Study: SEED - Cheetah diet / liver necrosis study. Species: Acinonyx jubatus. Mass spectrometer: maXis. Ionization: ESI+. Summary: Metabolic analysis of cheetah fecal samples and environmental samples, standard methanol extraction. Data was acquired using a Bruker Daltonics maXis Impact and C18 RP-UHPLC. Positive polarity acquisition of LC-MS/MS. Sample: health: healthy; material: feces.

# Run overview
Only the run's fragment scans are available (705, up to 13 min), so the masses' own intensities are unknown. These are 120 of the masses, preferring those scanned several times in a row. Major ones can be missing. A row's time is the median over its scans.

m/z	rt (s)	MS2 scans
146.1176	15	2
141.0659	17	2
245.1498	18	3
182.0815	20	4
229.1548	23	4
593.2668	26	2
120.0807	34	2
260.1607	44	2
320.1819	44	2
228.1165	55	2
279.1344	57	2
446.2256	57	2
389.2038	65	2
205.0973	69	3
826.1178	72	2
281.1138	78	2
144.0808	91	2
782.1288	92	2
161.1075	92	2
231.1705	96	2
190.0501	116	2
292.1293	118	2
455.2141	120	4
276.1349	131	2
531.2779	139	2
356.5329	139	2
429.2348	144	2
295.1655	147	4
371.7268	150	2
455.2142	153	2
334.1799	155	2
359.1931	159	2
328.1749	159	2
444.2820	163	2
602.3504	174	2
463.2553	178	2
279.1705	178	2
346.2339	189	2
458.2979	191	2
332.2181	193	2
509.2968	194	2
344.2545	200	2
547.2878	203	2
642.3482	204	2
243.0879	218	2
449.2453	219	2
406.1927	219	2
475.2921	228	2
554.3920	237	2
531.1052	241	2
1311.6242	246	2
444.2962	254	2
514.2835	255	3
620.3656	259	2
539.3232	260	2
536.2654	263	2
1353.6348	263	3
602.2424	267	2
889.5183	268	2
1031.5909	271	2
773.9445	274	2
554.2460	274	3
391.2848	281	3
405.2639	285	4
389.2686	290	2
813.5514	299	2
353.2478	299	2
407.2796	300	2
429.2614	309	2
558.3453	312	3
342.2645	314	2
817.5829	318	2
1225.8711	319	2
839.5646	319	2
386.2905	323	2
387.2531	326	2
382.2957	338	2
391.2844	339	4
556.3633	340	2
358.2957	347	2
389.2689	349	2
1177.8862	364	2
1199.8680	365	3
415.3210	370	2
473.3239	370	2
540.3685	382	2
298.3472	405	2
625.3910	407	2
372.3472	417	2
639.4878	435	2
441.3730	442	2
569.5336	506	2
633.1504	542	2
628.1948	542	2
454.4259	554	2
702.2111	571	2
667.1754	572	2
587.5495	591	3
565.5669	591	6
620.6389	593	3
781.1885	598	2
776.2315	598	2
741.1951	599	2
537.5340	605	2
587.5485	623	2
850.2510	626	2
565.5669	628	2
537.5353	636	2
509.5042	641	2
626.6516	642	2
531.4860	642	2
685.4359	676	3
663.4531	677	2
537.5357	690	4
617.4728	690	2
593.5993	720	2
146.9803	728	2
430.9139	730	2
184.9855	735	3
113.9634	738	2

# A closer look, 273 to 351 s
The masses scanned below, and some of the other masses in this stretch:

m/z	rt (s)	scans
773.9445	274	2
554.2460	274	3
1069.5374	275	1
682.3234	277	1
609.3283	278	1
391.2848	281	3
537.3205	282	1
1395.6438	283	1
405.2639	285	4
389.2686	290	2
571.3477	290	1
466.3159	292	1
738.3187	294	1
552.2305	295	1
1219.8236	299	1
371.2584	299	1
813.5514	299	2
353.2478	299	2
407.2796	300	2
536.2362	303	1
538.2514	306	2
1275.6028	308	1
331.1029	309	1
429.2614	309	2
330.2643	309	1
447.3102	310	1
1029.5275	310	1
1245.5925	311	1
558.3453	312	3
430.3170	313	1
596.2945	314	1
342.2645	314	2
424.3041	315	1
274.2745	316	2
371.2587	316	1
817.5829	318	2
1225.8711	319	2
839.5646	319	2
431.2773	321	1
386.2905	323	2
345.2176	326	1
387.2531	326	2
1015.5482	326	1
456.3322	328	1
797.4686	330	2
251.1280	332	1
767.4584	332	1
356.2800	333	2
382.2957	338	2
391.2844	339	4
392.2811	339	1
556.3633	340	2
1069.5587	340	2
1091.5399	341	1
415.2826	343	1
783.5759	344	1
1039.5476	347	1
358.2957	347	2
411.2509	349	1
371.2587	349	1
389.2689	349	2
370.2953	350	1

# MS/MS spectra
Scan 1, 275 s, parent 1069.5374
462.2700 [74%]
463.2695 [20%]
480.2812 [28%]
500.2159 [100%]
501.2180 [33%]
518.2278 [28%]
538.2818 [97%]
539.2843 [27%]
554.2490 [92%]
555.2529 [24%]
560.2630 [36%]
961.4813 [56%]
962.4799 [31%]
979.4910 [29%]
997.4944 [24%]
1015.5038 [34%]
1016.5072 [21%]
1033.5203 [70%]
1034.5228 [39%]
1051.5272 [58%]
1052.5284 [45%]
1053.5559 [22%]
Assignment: Mass differences fit H2O to 1051.5272, 3 H2O to 1015.5038. No formula scored well. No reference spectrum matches.

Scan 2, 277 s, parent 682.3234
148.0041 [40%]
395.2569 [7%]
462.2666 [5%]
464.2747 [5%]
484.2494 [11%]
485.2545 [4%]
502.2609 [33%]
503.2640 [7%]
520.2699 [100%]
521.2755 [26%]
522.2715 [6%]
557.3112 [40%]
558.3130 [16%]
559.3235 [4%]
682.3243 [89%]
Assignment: Ion C32H53NNaO11S+, likely [M+Na]+ of C32H53NO11S; structure open.
Possible structures for C32H53NO11S [M+Na]+ (probability):
14% CC(CCC(=O)NCCS(=O)(=O)O)C1CCC2C3C(=O)CC4CC(OC5OC(CO)C(O)C(O)C5O)CCC4(C)C3CCC12C (in silico)
4% CC(CCC(=O)NCCS(=O)(=O)O)C1CCC2C3C(OC4OC(CO)C(O)C(O)C4O)CC4CC(=O)CCC4(C)C3CCC12C (in silico)
82% none of these
Peak formulas, by exact mass:
m/z 148.0041 C2H7NNaO3S+
m/z 395.2569 C24H36NaO3+
m/z 484.2494 C26H39NNaO4S+
m/z 502.2609 C26H41NNaO5S+
m/z 520.2699 C26H43NNaO6S+
m/z 557.3112 C27H50NaO8S+
m/z 559.3235 C30H48NaO8+
m/z 682.3243 C32H53NNaO11S+ precursor

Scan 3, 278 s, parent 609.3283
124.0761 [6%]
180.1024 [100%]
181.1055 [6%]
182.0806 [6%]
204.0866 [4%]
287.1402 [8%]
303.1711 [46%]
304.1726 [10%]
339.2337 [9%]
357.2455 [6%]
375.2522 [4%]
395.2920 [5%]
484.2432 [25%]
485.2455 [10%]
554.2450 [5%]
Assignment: Ion C33H45N4O7+, likely [M+H]+ of C33H44N4O7; structure open. Class: Tetrapyrroles and derivatives.
Peak formulas, by exact mass:
m/z 124.0761 C7H10NO+
m/z 180.1024 C10H14NO2+
m/z 182.0806 C9H12NO3+
m/z 204.0866 C8H14NO5+
m/z 303.1711 C17H23N2O3+
m/z 375.2522 C23H35O4+
m/z 484.2432 C26H34N3O6+

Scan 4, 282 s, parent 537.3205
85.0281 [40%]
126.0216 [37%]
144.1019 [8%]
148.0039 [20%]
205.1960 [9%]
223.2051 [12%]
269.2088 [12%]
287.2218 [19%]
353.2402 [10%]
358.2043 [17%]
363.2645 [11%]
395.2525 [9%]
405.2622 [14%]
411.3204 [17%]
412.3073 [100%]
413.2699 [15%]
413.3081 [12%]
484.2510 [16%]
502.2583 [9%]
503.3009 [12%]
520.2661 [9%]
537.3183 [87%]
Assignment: Ion C25H49N2O8S+, likely [M+H]+ of C25H48N2O8S; structure open.
Possible structures for C25H48N2O8S [M+H]+ (probability):
19% C[N+](C)(C)CC(CC(=O)[O-])OC(=O)CCCCCCCCCCCCCCC(=O)NCCS(=O)(=O)O (in silico)
81% none of these
Peak formulas, by exact mass:
m/z 85.0281 C4H5O2+
m/z 126.0216 C2H8NO3S+
m/z 144.1019 C7H14NO2+
m/z 205.1960 C15H25+
m/z 223.2051 C15H27O+
m/z 287.2218 C16H31O4+
m/z 358.2043 C18H32NO4S+
m/z 411.3204 C23H43N2O4+
m/z 412.3073 C23H42NO5+
m/z 537.3183 C25H49N2O8S+ precursor

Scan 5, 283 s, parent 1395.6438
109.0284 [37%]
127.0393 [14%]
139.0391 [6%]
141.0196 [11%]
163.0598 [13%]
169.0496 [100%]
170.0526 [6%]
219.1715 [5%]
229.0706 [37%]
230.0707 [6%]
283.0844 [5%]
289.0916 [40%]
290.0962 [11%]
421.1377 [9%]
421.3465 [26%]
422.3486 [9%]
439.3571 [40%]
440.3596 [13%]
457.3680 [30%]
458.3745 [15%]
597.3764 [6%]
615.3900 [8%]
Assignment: Fragments with one fitting formula: 169.0496 C8H9O4+, 139.0391 C7H7O3+, 127.0393 C6H7O3+, 109.0284 C6H5O2+. No formula scored well. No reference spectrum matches.

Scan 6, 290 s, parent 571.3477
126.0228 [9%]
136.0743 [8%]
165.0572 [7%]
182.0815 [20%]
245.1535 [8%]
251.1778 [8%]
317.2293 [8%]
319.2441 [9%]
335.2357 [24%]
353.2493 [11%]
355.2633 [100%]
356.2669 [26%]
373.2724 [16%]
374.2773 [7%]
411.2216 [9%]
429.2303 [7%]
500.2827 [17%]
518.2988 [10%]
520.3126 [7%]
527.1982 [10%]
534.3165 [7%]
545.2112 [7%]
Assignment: Ion C30H51O10+, likely [M+H]+ of C30H50O10; structure open. Some main peaks are unassigned, so the spectrum may be mixed.

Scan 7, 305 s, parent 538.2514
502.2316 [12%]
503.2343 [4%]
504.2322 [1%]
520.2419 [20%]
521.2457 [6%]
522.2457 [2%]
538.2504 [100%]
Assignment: Best ion formula, uncertain: C30H34F2N3O4+. A better scan would help confirm this.
Possible structures for C30H33F2N3O4 [M+H]+ (probability):
26% CC(C)(O)c1ccc(CN2CCC(c3ccc4ncc(C5CCC(=O)NC5=O)cc4c3F)C(C)(O)C2)cc1F
6% Cc1cccc(C(F)F)c1Oc1ccc(C(C)(C)O)cc1-c1cn(C)c(=O)c2[nH]c(C(=O)NC(C)(C)C)cc12
3% Cc1cc(F)cc(C)c1Oc1ccc(C(C)(O)CF)cc1-c1cn(C)c(=O)c2[nH]c(C(=O)NC(C)(C)C)cc12
65% none of these
Peak formulas, by exact mass:
m/z 502.2316 C30H30F2N3O2+ (loss of 2 H2O)
m/z 520.2419 C30H32F2N3O3+ (loss of H2O)
m/z 538.2504 C30H34F2N3O4+ precursor

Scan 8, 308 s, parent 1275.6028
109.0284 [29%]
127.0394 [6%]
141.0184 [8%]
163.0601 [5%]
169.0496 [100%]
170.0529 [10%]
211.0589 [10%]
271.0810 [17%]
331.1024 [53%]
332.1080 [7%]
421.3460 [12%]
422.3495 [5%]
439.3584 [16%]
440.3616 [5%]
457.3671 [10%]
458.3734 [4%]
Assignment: [M+H]+ of C61H94O28; probably Soyasaponin Af, CC(=O)OCC1OC(OC2C(O)COC(OC3C(O)C(C)(C)CC4C5=CCC6C7(C)CCC(OC8OC(C(=O)O)C(O)C(O)C8OC8OC(CO)C(O)C(O)C8O)C(C)(CO)C7CCC6(C)C5(C)CCC43C)C2O)C(OC(C)=O)C(OC(C)=O)C1OC(C)=O or a near isomer. Class: Organooxygen compounds.
Peak formulas, by exact mass:
m/z 109.0284 C6H5O2+
m/z 127.0394 C6H7O3+
m/z 141.0184 C6H5O4+
m/z 163.0601 C6H11O5+
m/z 169.0496 C8H9O4+
m/z 271.0810 C12H15O7+
m/z 331.1024 C14H19O9+
m/z 421.3460 C30H45O+
m/z 439.3584 C30H47O2+
m/z 457.3671 C30H49O3+

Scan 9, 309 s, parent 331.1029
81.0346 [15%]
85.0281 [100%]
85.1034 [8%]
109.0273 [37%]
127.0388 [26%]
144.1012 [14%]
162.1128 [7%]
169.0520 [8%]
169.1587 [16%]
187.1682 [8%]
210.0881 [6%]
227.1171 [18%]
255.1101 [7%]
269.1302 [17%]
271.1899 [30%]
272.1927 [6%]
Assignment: Best ion formula, uncertain: C14H19O9+. A better scan would help confirm this.

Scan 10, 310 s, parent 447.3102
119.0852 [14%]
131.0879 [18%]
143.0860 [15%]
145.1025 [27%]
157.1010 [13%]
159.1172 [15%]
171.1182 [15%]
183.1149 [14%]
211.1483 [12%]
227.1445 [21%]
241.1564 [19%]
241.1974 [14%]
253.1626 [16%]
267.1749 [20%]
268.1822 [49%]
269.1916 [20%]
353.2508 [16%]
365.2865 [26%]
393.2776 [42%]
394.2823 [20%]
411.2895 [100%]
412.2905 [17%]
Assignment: Ion C27H43O5+, likely [M+H]+ of C27H42O5; structure open. A better scan would help confirm this.
Possible structures for C27H42O5 [M+H]+ (probability):
28% 7alpha,12alpha-dihydroxy-3-oxocholest-4-en-27-oic acid, CC(CCCC(C)C1CCC2C3C(O)CC4=CC(=O)CCC4(C)C3CC(O)C12C)C(=O)O
6% CC(CCC(O)C(C)C(=O)O)C1CCC2C3C(O)CC4=CC(=O)CCC4(C)C3CCC12C
66% none of these
Peak formulas, by exact mass:
m/z 119.0852 C9H11+
m/z 143.0860 C11H11+
m/z 157.1010 C12H13+
m/z 159.1172 C12H15+
m/z 211.1483 C16H19+
m/z 268.1822 C19H24O+•
m/z 393.2776 C27H37O2+ (loss of 3 H2O)
m/z 411.2895 C27H39O3+ (loss of 2 H2O)

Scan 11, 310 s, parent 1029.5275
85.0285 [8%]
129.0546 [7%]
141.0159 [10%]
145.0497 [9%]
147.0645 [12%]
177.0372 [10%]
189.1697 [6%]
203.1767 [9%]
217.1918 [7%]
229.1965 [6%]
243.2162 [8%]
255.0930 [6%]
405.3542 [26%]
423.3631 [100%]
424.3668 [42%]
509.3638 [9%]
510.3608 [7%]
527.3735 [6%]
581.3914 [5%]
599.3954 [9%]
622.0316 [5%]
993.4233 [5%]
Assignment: Fragments with one fitting formula: 145.0497 C6H9O4+, 129.0546 C6H9O3+, 85.0285 C4H5O2+. No formula scored well. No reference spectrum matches.

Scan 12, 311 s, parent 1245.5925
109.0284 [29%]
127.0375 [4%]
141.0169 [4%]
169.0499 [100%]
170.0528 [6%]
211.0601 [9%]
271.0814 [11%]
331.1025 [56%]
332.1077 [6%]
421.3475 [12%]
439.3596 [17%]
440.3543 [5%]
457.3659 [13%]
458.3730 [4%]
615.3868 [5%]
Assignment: Tentatively Soyasaponin Ah, CC(=O)OCC1OC(OC2C(O)COC(OC3C(O)C(C)(C)CC4C5=CCC6C7(C)CCC(OC8OC(C(=O)O)C(O)C(O)C8OC8OCC(O)C(O)C8O)C(C)(CO)C7CCC6(C)C5(C)CCC43C)C2O)C(OC(C)=O)C(OC(C)=O)C1OC(C)=O or a related isomer (C60H92O27, [M+H]+). Class: Prenol lipids.
Peak formulas, by exact mass:
m/z 109.0284 C6H5O2+
m/z 169.0499 C8H9O4+
m/z 211.0601 C10H11O5+
m/z 271.0814 C12H15O7+
m/z 331.1025 C14H19O9+
m/z 421.3475 C30H45O+

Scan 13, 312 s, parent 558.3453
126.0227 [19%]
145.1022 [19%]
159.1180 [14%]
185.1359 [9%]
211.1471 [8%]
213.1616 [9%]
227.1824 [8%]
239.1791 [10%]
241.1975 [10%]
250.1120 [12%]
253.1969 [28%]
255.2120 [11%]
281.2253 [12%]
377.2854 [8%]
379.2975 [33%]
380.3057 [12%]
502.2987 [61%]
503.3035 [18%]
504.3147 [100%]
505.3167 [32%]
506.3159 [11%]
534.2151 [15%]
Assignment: Ion C29H52NO7S+, likely [M+H]+ of C29H51NO7S; structure open.

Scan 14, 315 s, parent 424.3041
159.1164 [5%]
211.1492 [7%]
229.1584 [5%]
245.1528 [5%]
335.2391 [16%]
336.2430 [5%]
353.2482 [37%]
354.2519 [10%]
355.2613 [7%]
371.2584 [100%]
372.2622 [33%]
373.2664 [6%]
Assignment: Best ion formula, uncertain: C24H42NO5+. A better scan would help confirm this.
Peak formulas, by exact mass:
m/z 159.1164 C12H15+
m/z 229.1584 C16H21O+
m/z 353.2482 C24H33O2+
m/z 371.2584 C24H35O3+ (loss of 2 H2O + NH3)

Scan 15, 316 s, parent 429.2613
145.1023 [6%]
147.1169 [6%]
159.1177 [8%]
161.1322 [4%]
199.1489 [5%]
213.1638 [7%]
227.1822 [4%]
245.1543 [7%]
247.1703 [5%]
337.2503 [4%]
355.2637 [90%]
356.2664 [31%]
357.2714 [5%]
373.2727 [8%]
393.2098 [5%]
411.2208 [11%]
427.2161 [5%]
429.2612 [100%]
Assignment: Tentatively 7-Ketodeoxycholic acid, CC(CCC(=O)O)C1CCC2C3C(=O)CC4CC(O)CCC4(C)C3CC(O)C12C (C24H38O5, [M+Na]+). A better scan would help confirm this.
Possible structures for C24H38O5 [M+Na]+ (probability):
52% 7-Ketodeoxycholic acid, CC(CCC(=O)O)C1CCC2C3C(=O)CC4CC(O)CCC4(C)C3CC(O)C12C
6% CC(CCC(=O)O)C1CCC2C3C(=O)C(O)C4CC(O)CCC4(C)C3CCC12C
5% CC(CCC(=O)O)C1CCC2C3C(=O)CC4CC(O)CCC4(C)C3C(O)CC12C
37% none of these
Peak formulas, by exact mass:
m/z 147.1169 C11H15+
m/z 159.1177 C12H15+
m/z 161.1322 C12H17+
m/z 199.1489 C15H19+
m/z 213.1638 C16H21+
m/z 245.1543 C16H21O2+
m/z 247.1703 C16H23O2+
m/z 337.2503 C22H34NaO+ (loss of C2H4O4)
m/z 355.2637 C24H35O2+
m/z 429.2612 C24H38NaO5+ precursor

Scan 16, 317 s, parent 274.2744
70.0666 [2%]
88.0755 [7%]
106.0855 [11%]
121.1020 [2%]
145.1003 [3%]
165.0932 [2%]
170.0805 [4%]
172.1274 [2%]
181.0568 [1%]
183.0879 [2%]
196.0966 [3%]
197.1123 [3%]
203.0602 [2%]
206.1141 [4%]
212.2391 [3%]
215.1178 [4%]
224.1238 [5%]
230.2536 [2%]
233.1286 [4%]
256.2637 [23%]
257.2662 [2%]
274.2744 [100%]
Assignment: The ion is C16H36NO2+.
Peak formulas, by exact mass:
m/z 88.0755 C4H10NO+
m/z 106.0855 C4H12NO2+
m/z 121.1020 C9H13+
m/z 256.2637 C16H34NO+ (loss of H2O)
m/z 274.2744 C16H36NO2+ precursor

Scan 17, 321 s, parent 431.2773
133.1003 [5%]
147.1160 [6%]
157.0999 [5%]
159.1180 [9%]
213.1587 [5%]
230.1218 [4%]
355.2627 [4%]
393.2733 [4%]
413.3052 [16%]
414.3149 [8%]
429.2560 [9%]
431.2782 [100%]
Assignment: The ion is C24H40NaO5+. A better scan would help confirm this.

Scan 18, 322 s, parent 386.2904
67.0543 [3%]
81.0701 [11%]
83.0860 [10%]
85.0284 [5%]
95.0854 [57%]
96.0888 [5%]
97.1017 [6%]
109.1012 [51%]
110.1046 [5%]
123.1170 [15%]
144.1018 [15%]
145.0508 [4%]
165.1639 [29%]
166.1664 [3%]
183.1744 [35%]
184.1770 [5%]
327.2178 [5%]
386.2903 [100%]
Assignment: Ion C21H40NO5+, likely [M+H]+ of C21H39NO5; structure open.
Peak formulas, by exact mass:
m/z 67.0543 C5H7+
m/z 81.0701 C6H9+
m/z 83.0860 C6H11+
m/z 85.0284 C4H5O2+
m/z 95.0854 C7H11+
m/z 97.1017 C7H13+
m/z 109.1012 C8H13+
m/z 123.1170 C9H15+
m/z 144.1018 C7H14NO2+
m/z 165.1639 C12H21+
m/z 183.1744 C12H23O+
m/z 327.2178 C18H31O5+ (loss of C3H9N)
m/z 386.2903 C21H40NO5+ precursor

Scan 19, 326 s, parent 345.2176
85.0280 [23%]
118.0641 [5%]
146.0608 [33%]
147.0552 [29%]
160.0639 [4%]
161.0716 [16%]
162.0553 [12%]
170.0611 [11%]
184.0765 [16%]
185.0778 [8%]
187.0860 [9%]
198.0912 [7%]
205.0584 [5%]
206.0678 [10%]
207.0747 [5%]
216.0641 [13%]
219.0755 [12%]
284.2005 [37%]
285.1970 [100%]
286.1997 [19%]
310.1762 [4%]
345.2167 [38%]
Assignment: Ion C20H29N2O3+, likely [M+H]+ of C20H28N2O3; structure open.
Peak formulas, by exact mass:
m/z 85.0280 C4H5O2+
m/z 146.0608 C9H8NO+
m/z 147.0552 C8H7N2O+
m/z 161.0716 C9H9N2O+
m/z 162.0553 C9H8NO2+
m/z 184.0765 C12H10NO+
m/z 187.0860 C11H11N2O+
m/z 198.0912 C13H12NO+
m/z 206.0678 C10H10N2O3+•
m/z 284.2005 C19H26NO+ (loss of CH3NO2)
m/z 285.1970 C18H25N2O+ (loss of C2H4O2)
m/z 345.2167 C20H29N2O3+ precursor

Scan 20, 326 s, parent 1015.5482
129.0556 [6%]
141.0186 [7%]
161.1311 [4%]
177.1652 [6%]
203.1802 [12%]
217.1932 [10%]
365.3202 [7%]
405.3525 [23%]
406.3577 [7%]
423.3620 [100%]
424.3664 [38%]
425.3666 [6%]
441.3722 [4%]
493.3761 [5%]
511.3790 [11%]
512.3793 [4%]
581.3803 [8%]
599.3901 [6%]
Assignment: Ion C51H83O20+, likely [M+H]+ of C51H82O20; structure open.
Peak formulas, by exact mass:
m/z 129.0556 C6H9O3+
m/z 141.0186 C6H5O4+
m/z 203.1802 C15H23+
m/z 365.3202 C27H41+
m/z 405.3525 C30H45+
m/z 423.3620 C30H47O+
m/z 441.3722 C30H49O2+
m/z 511.3790 C33H51O4+

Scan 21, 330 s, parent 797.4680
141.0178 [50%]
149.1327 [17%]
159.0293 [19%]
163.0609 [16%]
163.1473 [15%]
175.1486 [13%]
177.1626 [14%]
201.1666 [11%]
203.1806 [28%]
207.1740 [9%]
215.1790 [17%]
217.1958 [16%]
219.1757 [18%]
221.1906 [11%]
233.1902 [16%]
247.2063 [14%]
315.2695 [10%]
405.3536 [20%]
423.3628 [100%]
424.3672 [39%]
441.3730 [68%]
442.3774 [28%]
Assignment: Tentatively Soyasaponin III, CC1(C)CC(O)C2(C)CCC3(C)C(=CCC4C5(C)CCC(OC6OC(C(=O)O)C(O)C(O)C6OC6OC(CO)C(O)C(O)C6O)C(C)(CO)C5CCC43C)C2C1 or a related isomer (C42H68O14, [M+H]+). Class: Prenol lipids.
Peak formulas, by exact mass:
m/z 141.0178 C6H5O4+
m/z 149.1327 C11H17+
m/z 159.0293 C6H7O5+
m/z 163.0609 C6H11O5+
m/z 163.1473 C12H19+
m/z 175.1486 C13H19+
m/z 207.1740 C14H23O+
m/z 215.1790 C16H23+
m/z 217.1958 C16H25+
m/z 221.1906 C15H25O+
m/z 233.1902 C16H25O+
m/z 247.2063 C17H27O+
m/z 423.3628 C30H47O+
m/z 441.3730 C30H49O2+

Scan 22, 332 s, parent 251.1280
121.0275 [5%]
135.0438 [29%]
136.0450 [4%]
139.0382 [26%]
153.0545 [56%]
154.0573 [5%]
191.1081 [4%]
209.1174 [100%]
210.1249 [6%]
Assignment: Ion C14H19O4+, likely [M+H]+ of C14H18O4; structure open.
Peak formulas, by exact mass:
m/z 121.0275 C7H5O2+
m/z 135.0438 C8H7O2+
m/z 139.0382 C7H7O3+
m/z 153.0545 C8H9O3+ (loss of C6H10O)
m/z 209.1174 C12H17O3+ (loss of C2H2O)

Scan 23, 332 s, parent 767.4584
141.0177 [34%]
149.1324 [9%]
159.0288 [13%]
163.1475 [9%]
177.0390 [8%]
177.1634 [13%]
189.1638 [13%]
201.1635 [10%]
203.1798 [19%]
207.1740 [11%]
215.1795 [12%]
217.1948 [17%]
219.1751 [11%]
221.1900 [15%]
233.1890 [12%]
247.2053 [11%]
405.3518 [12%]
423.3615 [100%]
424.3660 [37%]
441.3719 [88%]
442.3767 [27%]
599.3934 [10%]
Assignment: [M+H]+ of C41H66O13; probably Soyasaponin IV, CC1(C)CC(O)C2(C)CCC3(C)C(=CCC4C5(C)CCC(OC6OC(C(=O)O)C(O)C(O)C6OC6OCC(O)C(O)C6O)C(C)(CO)C5CCC43C)C2C1 or a near isomer.
Possible structures for C41H66O13 [M+H]+ (probability):
31% Soyasaponin IV, CC1(C)CC(O)C2(C)CCC3(C)C(=CCC4C5(C)CCC(OC6OC(C(=O)O)C(O)C(O)C6OC6OCC(O)C(O)C6O)C(C)(CO)C5CCC43C)C2C1
5% CC1(C)CC(O)C2(C)CCC3(C)C(=CCC4C5(C)CCC(OC6OC(C(=O)O)C(O)C(O)C6OC6OC(CO)C(O)C6O)C(C)(CO)C5CCC43C)C2C1
64% none of these
Peak formulas, by exact mass:
m/z 141.0177 C6H5O4+
m/z 149.1324 C11H17+
m/z 159.0288 C6H7O5+
m/z 163.1475 C12H19+
m/z 177.0390 C6H9O6+
m/z 177.1634 C13H21+
m/z 189.1638 C14H21+
m/z 201.1635 C15H21+
m/z 203.1798 C15H23+
m/z 207.1740 C14H23O+
m/z 215.1795 C16H23+
m/z 217.1948 C16H25+
m/z 219.1751 C15H23O+
m/z 221.1900 C15H25O+
m/z 247.2053 C17H27O+
m/z 405.3518 C30H45+
m/z 423.3615 C30H47O+
m/z 441.3719 C30H49O2+
m/z 599.3934 C36H55O7+

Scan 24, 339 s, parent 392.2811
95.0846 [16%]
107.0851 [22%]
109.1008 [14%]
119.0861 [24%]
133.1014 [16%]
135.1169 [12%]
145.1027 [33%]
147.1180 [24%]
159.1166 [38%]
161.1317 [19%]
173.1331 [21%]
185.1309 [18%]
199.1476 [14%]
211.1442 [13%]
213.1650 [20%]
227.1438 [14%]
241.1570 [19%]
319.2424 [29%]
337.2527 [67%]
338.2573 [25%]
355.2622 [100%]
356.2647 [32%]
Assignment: Best ion formula, uncertain: C23H38NO4+. Another ion of the same compound would help confirm this.

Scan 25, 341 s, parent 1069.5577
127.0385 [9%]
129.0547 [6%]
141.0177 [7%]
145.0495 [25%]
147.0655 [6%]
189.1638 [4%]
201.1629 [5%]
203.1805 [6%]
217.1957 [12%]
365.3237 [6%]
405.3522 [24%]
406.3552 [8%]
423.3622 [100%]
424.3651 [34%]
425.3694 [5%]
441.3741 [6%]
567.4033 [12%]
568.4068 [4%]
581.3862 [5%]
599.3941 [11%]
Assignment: [M+H]+ of C54H84O21; probably Soyasaponin bg, CC1=C(O)C(=O)CC(OC2CC(C)(C)CC3C4=CCC5C6(C)CCC(OC7OC(C(=O)O)C(O)C(O)C7OC7OC(CO)C(O)C(O)C7OC7OC(C)C(O)C(O)C7O)C(C)(CO)C6CCC5(C)C4(C)CCC23C)O1 or a near isomer.
Peak formulas, by exact mass:
m/z 127.0385 C6H7O3+
m/z 129.0547 C6H9O3+
m/z 141.0177 C6H5O4+
m/z 145.0495 C6H9O4+
m/z 147.0655 C6H11O4+
m/z 189.1638 C14H21+
m/z 201.1629 C15H21+
m/z 217.1957 C16H25+
m/z 405.3522 C30H45+
m/z 423.3622 C30H47O+
m/z 441.3741 C30H49O2+
m/z 599.3941 C36H55O7+

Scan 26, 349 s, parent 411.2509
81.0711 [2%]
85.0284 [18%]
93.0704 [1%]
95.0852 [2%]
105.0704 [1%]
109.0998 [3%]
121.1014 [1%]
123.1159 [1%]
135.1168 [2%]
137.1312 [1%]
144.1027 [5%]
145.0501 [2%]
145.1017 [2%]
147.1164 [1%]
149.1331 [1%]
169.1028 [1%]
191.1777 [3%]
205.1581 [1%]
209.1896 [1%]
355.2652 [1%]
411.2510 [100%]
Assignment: Ion C24H36NaO4+, likely [M+Na]+ of C24H36O4; structure open. Class: Steroids and steroid derivatives. A better scan would help confirm this.
Possible structures for C24H36O4 [M+Na]+ (probability):
18% 3,12-Diketocholanic acid, CC(CCC(=O)O)C1CCC2C3CCC4CC(=O)CCC4(C)C3CC(=O)C12C
5% 7alpha-hydroxy-3-oxochol-4-en-24-oate, CC(CCC(=O)O)C1CCC2C3C(O)CC4=CC(=O)CCC4(C)C3CCC12C
5% 3beta-Hydroxy-11-oxo-5beta-chol-8-en-24-oic Acid, CC(CCC(=O)O)C1CCC2C3=C(C(=O)CC21C)C1(C)CCC(O)CC1CC3
4% 6beta-Hydroxy-3-oxochol-4-en-24-oic Acid, CC(CCC(=O)O)C1CCC2C3CC(O)C4=CC(=O)CCC4(C)C3CCC12C
3% CC(CCC(=O)O)C1CCC2C3=CCC4CC(O)CCC4(C)C3=CC(O)C21C
65% none of these
Peak formulas, by exact mass:
m/z 85.0284 C4H5O2+
m/z 93.0704 C7H9+
m/z 95.0852 C7H11+
m/z 105.0704 C8H9+
m/z 121.1014 C9H13+
m/z 123.1159 C9H15+
m/z 135.1168 C10H15+
m/z 145.0501 C6H9O4+
m/z 145.1017 C11H13+
m/z 147.1164 C11H15+
m/z 149.1331 C11H17+
m/z 205.1581 C14H21O+
m/z 209.1896 C14H25O+
m/z 411.2510 C24H36NaO4+ precursor

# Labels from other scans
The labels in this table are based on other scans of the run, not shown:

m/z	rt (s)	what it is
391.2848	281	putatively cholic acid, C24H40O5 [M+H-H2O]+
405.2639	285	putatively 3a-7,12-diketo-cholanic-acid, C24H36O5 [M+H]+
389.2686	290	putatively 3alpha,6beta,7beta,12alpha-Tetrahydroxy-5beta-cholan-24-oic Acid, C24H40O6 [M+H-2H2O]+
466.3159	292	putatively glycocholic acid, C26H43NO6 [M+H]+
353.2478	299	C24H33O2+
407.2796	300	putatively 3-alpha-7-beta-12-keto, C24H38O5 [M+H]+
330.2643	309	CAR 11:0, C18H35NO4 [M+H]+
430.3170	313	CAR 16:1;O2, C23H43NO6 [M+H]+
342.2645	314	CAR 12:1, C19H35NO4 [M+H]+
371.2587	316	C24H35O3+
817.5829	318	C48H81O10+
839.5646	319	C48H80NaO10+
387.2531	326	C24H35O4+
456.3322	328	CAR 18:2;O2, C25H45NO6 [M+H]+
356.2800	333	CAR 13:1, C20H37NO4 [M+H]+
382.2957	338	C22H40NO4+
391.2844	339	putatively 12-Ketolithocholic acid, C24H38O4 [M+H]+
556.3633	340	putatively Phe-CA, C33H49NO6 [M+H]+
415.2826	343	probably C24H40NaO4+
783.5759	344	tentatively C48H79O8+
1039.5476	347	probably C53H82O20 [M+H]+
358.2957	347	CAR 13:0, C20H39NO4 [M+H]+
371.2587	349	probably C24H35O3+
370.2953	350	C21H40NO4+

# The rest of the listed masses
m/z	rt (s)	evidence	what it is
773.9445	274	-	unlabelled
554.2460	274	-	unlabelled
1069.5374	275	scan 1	unlabelled
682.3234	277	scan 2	probably C32H53NO11S [M+Na]+
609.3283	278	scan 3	probably C33H44N4O7 [M+H]+
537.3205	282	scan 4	probably C25H48N2O8S [M+H]+
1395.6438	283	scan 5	unlabelled
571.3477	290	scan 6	probably C30H50O10 [M+H]+ (the spectrum may be mixed)
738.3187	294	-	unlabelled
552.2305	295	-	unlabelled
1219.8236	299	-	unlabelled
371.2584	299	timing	probably [M+H-2H2O]+ of the molecule that gives 407.2796 (putatively 3-alpha-7-beta-12-keto)
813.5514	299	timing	probably [2M+H]+ of the molecule that gives 407.2796 (putatively 3-alpha-7-beta-12-keto)
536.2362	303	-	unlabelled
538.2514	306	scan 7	tentatively C30H34F2N3O4+
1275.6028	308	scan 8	likely Soyasaponin Af or an isomer, C61H94O28 [M+H]+
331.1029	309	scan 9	tentatively C14H19O9+
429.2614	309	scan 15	tentatively 7-Ketodeoxycholic acid, C24H38O5 [M+Na]+
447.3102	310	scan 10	probably C27H42O5 [M+H]+
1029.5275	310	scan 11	unlabelled
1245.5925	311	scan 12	tentatively Soyasaponin Ah or an isomer, C60H92O27 [M+H]+
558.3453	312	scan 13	probably C29H51NO7S [M+H]+
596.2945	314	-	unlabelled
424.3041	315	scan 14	tentatively C24H42NO5+
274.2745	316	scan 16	C16H36NO2+
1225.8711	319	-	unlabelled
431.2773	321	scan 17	probably C24H40NaO5+
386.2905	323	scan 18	probably C21H39NO5 [M+H]+
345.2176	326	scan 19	probably C20H28N2O3 [M+H]+
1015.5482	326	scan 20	probably C51H82O20 [M+H]+
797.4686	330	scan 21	tentatively Soyasaponin III or an isomer, C42H68O14 [M+H]+
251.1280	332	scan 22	probably C14H18O4 [M+H]+
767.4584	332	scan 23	likely Soyasaponin IV or an isomer, C41H66O13 [M+H]+
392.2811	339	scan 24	tentatively C23H38NO4+
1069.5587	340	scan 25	likely Soyasaponin bg or an isomer, C54H84O21 [M+H]+
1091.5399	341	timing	probably [M+Na]+ of the molecule that gives 1069.5587 (likely Soyasaponin bg or an isomer)
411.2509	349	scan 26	probably C24H36O4 [M+Na]+
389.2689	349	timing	probably [M+H]+ of the molecule that gives 411.2509 (C24H36O4)

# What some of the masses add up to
- At 300 s, 3 masses probably come from one molecule, putatively 3-alpha-7-beta-12-keto (C24H38O5): 407.2796 [M+H]+, 371.2584 [M+H-2H2O]+ and 813.5514 [2M+H]+.
- At 340 s, 2 masses probably come from one molecule, likely Soyasaponin bg or an isomer (C54H84O21): 1069.5587 [M+H]+ and 1091.5399 [M+Na]+.
- At 349 s, 2 masses probably come from one molecule, C24H36O4: 411.2509 [M+Na]+ and 389.2689 [M+H]+.